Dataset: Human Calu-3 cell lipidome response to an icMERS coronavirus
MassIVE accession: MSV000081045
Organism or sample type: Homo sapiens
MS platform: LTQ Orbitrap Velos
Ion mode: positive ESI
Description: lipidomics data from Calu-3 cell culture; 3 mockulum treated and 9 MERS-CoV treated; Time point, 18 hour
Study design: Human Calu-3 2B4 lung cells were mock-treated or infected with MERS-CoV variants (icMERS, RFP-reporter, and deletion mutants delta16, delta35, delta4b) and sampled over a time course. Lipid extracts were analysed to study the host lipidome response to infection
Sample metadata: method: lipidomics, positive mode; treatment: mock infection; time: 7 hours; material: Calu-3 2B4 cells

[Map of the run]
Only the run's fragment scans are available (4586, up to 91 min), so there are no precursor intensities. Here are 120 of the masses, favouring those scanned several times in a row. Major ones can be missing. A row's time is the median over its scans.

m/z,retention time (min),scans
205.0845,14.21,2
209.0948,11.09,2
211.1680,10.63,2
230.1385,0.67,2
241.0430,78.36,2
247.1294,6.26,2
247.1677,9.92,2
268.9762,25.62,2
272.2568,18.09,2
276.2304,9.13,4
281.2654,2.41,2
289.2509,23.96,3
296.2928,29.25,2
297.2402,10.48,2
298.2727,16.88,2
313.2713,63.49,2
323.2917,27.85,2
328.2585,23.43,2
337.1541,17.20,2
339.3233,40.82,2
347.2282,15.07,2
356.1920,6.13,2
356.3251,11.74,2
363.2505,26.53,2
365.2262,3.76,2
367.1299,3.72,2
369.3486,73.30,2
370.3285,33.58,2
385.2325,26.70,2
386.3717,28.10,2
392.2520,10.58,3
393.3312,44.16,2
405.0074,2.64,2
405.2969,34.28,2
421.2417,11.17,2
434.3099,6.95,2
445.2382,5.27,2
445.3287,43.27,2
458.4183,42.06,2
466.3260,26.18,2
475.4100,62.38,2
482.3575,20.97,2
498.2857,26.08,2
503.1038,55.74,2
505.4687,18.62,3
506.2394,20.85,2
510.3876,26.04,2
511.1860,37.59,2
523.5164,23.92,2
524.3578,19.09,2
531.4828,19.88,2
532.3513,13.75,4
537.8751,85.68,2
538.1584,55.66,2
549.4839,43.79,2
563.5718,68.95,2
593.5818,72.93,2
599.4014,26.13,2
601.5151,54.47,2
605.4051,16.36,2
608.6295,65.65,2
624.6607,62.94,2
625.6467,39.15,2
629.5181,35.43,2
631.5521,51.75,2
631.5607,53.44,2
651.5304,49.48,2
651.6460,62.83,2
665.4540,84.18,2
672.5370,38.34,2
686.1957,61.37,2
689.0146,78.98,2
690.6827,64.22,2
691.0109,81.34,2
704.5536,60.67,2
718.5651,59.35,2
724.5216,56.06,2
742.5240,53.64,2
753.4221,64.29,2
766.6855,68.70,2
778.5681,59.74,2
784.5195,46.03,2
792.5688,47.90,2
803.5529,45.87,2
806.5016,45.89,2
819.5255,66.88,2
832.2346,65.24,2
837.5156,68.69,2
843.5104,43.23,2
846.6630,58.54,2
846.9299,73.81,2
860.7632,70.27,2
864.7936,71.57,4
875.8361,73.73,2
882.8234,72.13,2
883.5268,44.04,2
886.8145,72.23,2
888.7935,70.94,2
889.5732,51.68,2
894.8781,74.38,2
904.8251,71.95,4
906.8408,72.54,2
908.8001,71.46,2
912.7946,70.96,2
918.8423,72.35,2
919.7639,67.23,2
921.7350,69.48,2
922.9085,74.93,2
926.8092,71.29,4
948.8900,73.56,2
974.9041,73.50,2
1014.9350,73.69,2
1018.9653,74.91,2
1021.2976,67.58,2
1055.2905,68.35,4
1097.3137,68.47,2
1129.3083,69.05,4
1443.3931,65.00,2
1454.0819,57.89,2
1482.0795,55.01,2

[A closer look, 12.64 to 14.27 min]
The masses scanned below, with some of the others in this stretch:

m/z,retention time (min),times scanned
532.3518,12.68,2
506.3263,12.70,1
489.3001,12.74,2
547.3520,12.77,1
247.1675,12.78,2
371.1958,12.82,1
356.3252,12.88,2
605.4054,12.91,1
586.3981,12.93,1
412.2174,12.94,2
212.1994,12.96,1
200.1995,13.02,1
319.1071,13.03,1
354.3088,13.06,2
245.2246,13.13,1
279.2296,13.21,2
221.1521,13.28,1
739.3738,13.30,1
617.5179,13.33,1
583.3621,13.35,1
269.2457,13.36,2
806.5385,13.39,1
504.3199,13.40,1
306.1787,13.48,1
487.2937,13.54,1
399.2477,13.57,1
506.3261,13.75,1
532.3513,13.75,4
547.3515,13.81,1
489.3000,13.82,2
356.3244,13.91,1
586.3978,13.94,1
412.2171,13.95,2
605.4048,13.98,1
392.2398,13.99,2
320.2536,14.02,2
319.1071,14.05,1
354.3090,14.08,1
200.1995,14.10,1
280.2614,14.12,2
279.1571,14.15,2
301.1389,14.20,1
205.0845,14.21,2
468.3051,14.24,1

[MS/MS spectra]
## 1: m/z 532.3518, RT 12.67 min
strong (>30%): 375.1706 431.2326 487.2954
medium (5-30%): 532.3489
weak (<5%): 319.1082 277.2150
Ranked ion formulas (unconfirmed): C31H51NO4P+, score 0.21. Mass differences fit C2H7N to 487.2954.

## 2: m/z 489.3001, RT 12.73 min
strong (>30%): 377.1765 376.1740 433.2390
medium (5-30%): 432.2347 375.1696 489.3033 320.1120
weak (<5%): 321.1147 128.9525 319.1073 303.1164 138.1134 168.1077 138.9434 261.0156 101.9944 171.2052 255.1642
Best ion formula, uncertain: C29H44O4P+. The selected precursor is its M+2 isotope peak.

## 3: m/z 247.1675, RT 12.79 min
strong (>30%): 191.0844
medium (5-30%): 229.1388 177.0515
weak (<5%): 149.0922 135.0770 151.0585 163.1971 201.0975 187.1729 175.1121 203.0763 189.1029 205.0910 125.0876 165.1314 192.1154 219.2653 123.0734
Composition C16H23O2+; not identified further. This scan alone may not settle the call. Much of the strong signal is not assigned to this ion.

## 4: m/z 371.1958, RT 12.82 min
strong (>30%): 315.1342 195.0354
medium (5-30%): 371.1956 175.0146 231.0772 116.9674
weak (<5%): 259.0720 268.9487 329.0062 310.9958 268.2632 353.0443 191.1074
Ranked ion formulas (unconfirmed): C19H32O5P+, score 0.31. Mass differences fit C4H8 to 315.1342.

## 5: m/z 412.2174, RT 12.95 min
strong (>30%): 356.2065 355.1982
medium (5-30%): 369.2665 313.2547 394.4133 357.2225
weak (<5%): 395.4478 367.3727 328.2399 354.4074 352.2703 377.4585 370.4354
Best ion formula, uncertain: C21H31N3NaO4+. Another ion of the same compound would help confirm this.
Peaks:
355.1982 C19H28N2NaO3+
356.2065 C19H29N2NaO3+•

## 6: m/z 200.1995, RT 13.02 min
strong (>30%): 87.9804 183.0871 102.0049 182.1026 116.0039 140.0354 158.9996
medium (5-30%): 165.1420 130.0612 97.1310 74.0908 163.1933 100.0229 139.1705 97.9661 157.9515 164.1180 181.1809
Best ion formula, uncertain: C12H26NO+. Much of the strong signal is not assigned to this ion.

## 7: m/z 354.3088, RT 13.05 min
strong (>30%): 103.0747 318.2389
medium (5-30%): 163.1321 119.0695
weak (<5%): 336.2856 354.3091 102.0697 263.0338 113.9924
Low-mass fragments fit 119.0695 C5H11O3+, 103.0747 C5H11O2+.

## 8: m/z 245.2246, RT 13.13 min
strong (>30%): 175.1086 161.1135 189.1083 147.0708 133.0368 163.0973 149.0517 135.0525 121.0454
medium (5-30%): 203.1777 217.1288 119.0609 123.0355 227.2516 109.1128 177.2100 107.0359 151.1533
Composition C18H29+; not identified further. This scan alone may not settle the call. Much of the strong signal is not assigned to this ion.

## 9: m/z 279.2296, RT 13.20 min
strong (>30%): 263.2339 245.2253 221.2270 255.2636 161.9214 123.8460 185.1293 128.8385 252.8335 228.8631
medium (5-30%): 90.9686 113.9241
Best ion formula, uncertain: C18H31O2+. This scan alone may not settle the call. Much of the strong signal is not assigned to this ion.

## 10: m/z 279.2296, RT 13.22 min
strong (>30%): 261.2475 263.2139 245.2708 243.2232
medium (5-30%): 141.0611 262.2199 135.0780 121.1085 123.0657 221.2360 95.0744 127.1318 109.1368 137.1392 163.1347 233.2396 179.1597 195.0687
Best ion formula, uncertain: C18H31O2+. This scan alone may not settle the call. Much of the strong signal is not assigned to this ion.

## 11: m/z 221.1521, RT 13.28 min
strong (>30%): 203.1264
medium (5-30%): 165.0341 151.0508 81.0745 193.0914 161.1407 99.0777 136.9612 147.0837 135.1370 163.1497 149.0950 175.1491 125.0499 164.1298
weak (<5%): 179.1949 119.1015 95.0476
Best ion formula, uncertain: C14H21O2+. Much of the strong signal is not assigned to this ion.

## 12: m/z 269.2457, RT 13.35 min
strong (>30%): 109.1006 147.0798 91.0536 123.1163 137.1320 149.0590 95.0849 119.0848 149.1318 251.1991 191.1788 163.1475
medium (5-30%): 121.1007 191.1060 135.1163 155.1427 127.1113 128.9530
C17H33O2+; most likely C17H32O2 as [M+H]+. No structure assigned.
Peaks:
91.0536 C7H7+
95.0849 C7H11+
109.1006 C8H13+
119.0848 C9H11+
121.1007 C9H13+
123.1163 C9H15+
127.1113 C8H15O+
135.1163 C10H15+
137.1320 C10H17+
155.1427 C10H19O+
191.1788 C14H23+

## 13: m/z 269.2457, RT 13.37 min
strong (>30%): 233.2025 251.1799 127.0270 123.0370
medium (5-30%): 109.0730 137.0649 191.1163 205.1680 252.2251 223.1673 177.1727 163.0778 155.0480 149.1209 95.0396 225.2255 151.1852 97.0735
Composition C17H33O2+; not identified further. This scan alone may not settle the call. Much of the strong signal is not assigned to this ion.

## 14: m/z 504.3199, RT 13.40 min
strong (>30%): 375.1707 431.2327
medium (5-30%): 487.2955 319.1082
Best ion formula, uncertain: C29H47NO4P+.
Candidates for C29H43O4P [M+NH4]+, with the chance of each:
47% CC(C)(C)c1cc2c(c(C(C)(C)C)c1)OP(=O)(O)Oc1c(cc(C(C)(C)C)cc1C(C)(C)C)C2
53% not listed
Peaks:
319.1082 C17H20O4P+
375.1707 C21H28O4P+
431.2327 C25H36O4P+
487.2955 C29H44O4P+

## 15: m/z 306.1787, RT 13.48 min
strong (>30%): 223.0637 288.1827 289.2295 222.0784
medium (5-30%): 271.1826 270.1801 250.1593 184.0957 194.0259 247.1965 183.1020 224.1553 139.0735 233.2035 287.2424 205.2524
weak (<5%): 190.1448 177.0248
Best ion formula, uncertain: C16H24N3O3+. This scan alone may not settle the call. Much of the strong signal is not assigned to this ion.

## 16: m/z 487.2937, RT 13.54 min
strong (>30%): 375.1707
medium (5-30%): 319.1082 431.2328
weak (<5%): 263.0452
[M+H]+ of C29H43O4P; best candidate, uncertain: CC(C)(C)c1cc2c(c(C(C)(C)C)c1)OP(=O)(O)Oc1c(cc(C(C)(C)C)cc1C(C)(C)C)C2. Class: Organic phosphoric acids and derivatives.
Candidates for C29H43O4P [M+H]+, with the chance of each:
54% CC(C)(C)c1cc2c(c(C(C)(C)C)c1)OP(=O)(O)Oc1c(cc(C(C)(C)C)cc1C(C)(C)C)C2
4% CC(C)(C)c1ccc2c(C(C)(C)C)c1Cc1c(C(C)(C)C)ccc(c1C(C)(C)C)OP(=O)(O)O2
4% COP1(=O)Oc2c(cc(C(C)(C)C)cc2C(C)(C)C)-c2cc(C(C)(C)C)cc(C(C)(C)C)c2O1
4% CC(C)(C)c1cc2c(c(C(C)(C)C)c1)Cc1c(cc(C(C)(C)C)cc1C(C)(C)C)OP(=O)(O)O2
34% not listed
Peaks:
319.1082 C17H20O4P+
375.1707 C21H28O4P+
431.2328 C25H36O4P+

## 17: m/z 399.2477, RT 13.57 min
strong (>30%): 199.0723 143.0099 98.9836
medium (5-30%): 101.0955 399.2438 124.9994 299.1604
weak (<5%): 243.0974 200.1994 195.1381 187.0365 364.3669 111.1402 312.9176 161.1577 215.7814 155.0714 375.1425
[M+H]+ of C18H39O7P, probably Tri(butoxyethyl)phosphate, CCCCOCCOP(=O)(OCCOCCCC)OCCOCCCC. Class: Organic phosphoric acids and derivatives.
Candidates for C18H39O7P [M+H]+, with the chance of each:
89% Tri(butoxyethyl)phosphate, CCCCOCCOP(=O)(OCCOCCCC)OCCOCCCC
11% not listed
Peaks:
98.9836 H4O4P+
101.0955 C6H13O+ (piece *CCOCCCC)
124.9994 C2H6O4P+
143.0099 C2H8O5P+
199.0723 C6H16O5P+
299.1604 C12H28O6P+ (piece *OP(=O)(OCCOCCCC)OCCOCCCC)

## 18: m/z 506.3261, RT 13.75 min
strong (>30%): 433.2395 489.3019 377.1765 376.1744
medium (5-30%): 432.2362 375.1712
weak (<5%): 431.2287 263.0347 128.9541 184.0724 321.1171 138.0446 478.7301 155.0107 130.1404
Ranked ion formulas (unconfirmed): C23H49NNaO9+, score 0.09. Mass differences fit NH3 to 489.3019.

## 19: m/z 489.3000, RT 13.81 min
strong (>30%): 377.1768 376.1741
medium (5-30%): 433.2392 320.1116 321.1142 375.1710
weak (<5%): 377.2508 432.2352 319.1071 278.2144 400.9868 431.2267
Best ion formula, uncertain: C29H44O4P+. The selected precursor is its M+2 isotope peak.

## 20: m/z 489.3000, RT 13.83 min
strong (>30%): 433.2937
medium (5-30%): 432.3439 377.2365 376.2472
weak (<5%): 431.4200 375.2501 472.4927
Best ion formula, uncertain: C29H44O4P+. The selected precursor is its M+2 isotope peak.

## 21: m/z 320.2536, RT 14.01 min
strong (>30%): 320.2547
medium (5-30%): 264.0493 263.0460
Composition C18H35NNaO2+; not identified further. Another ion of the same compound would help confirm this.

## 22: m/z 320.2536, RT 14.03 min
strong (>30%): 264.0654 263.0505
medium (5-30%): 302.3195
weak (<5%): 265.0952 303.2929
Composition C18H35NNaO2+; not identified further. Another ion of the same compound would help confirm this.

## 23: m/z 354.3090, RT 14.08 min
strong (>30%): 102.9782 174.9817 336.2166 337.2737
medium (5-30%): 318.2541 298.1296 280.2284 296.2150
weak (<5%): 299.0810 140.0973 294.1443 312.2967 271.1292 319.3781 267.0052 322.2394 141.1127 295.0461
Reads as siloxane background ion. This scan alone may not settle the call.

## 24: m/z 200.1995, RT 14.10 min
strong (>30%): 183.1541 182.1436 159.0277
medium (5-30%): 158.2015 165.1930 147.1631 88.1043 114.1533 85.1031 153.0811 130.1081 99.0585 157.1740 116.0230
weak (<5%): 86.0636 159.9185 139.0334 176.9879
Best ion formula, uncertain: C12H26NO+. Much of the strong signal is not assigned to this ion.

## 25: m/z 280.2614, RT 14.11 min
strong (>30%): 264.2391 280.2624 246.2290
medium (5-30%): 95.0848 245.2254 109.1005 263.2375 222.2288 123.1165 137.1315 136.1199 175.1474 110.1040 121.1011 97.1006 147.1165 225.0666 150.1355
Best ion formula, uncertain: C18H34NO+. Much of the strong signal is not assigned to this ion.

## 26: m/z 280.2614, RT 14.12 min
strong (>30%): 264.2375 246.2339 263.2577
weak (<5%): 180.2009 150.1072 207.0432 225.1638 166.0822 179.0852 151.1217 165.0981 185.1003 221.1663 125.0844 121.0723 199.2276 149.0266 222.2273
Best ion formula, uncertain: C18H34NO+. This scan alone may not settle the call. Much of the strong signal is not assigned to this ion.

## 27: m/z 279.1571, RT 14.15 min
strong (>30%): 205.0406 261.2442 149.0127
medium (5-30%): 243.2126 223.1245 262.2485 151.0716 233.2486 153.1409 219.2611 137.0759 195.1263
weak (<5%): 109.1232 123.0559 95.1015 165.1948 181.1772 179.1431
Composition C16H23O4+; not identified further. This scan alone may not settle the call. Much of the strong signal is not assigned to this ion.

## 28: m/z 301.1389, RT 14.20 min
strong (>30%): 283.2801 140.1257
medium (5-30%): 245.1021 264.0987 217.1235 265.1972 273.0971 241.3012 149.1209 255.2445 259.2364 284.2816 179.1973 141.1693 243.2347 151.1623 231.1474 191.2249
Best ion formula, uncertain: C16H22NaO4+. This scan alone may not settle the call. Much of the strong signal is not assigned to this ion.

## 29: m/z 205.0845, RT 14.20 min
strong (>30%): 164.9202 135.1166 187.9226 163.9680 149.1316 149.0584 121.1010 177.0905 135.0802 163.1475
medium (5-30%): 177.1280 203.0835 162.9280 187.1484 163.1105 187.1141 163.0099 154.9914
Composition C12H13O3+; not identified further. This scan alone may not settle the call.

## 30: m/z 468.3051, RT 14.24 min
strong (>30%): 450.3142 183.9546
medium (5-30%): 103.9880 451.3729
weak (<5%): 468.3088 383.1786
Best ion formula, uncertain: C22H47NO7P+. Much of the strong signal is not assigned to this ion.

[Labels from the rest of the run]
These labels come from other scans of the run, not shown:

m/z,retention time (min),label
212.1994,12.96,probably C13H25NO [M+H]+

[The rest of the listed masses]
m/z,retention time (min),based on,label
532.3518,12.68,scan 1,unknown
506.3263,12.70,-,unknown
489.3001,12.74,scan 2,perhaps an isotope peak of C29H44O4P+
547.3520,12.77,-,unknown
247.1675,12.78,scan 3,probably C16H23O2+ (the spectrum may be mixed)
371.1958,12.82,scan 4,unknown
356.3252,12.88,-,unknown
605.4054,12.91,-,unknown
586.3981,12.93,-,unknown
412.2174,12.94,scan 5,tentatively C21H31N3NaO4+
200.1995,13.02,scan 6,tentatively C12H26NO+ (the spectrum may be mixed)
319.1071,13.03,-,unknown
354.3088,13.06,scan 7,unknown
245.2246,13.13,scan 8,probably C18H29+ (the spectrum may be mixed)
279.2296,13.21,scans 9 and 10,tentatively C18H31O2+ (the spectrum may be mixed)
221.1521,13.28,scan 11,tentatively C14H21O2+ (the spectrum may be mixed)
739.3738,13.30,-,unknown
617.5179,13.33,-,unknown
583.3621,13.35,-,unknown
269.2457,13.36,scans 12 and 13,probably C17H32O2 [M+H]+
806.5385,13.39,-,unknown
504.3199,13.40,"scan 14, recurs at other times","tentatively C29H47NO4P+ (perhaps background, or a peak's tail)"
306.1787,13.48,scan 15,tentatively C16H24N3O3+ (the spectrum may be mixed)
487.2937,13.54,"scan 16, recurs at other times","tentatively CC(C)(C)c1cc2c(c(C(C)(C)C)c1)OP(=O)(O)Oc1c(cc(C(C)(C)C)cc1C(C)(C)C)C2, C29H43O4P [M+H]+, usually a lab contaminant (perhaps background, or a peak's tail)"
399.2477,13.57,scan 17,"likely Tri(butoxyethyl)phosphate, C18H39O7P [M+H]+, usually a lab contaminant"
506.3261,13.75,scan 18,unknown
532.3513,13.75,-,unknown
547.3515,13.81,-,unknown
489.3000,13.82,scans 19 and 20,perhaps an isotope peak of C29H44O4P+
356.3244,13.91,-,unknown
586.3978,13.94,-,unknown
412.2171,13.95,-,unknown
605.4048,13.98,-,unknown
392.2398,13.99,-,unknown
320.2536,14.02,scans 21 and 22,probably C18H35NNaO2+
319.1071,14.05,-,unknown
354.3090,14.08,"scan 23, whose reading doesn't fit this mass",unknown
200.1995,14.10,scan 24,tentatively C12H26NO+ (the spectrum may be mixed)
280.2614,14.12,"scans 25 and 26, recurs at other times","tentatively C18H34NO+ (the spectrum may be mixed) (perhaps background, or a peak's tail)"
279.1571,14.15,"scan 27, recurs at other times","probably C16H23O4+ (the spectrum may be mixed) (perhaps background, or a peak's tail)"
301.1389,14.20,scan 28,tentatively C16H22NaO4+ (the spectrum may be mixed)
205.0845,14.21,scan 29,probably C12H13O3+
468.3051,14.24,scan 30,tentatively C22H47NO7P+ (the spectrum may be mixed)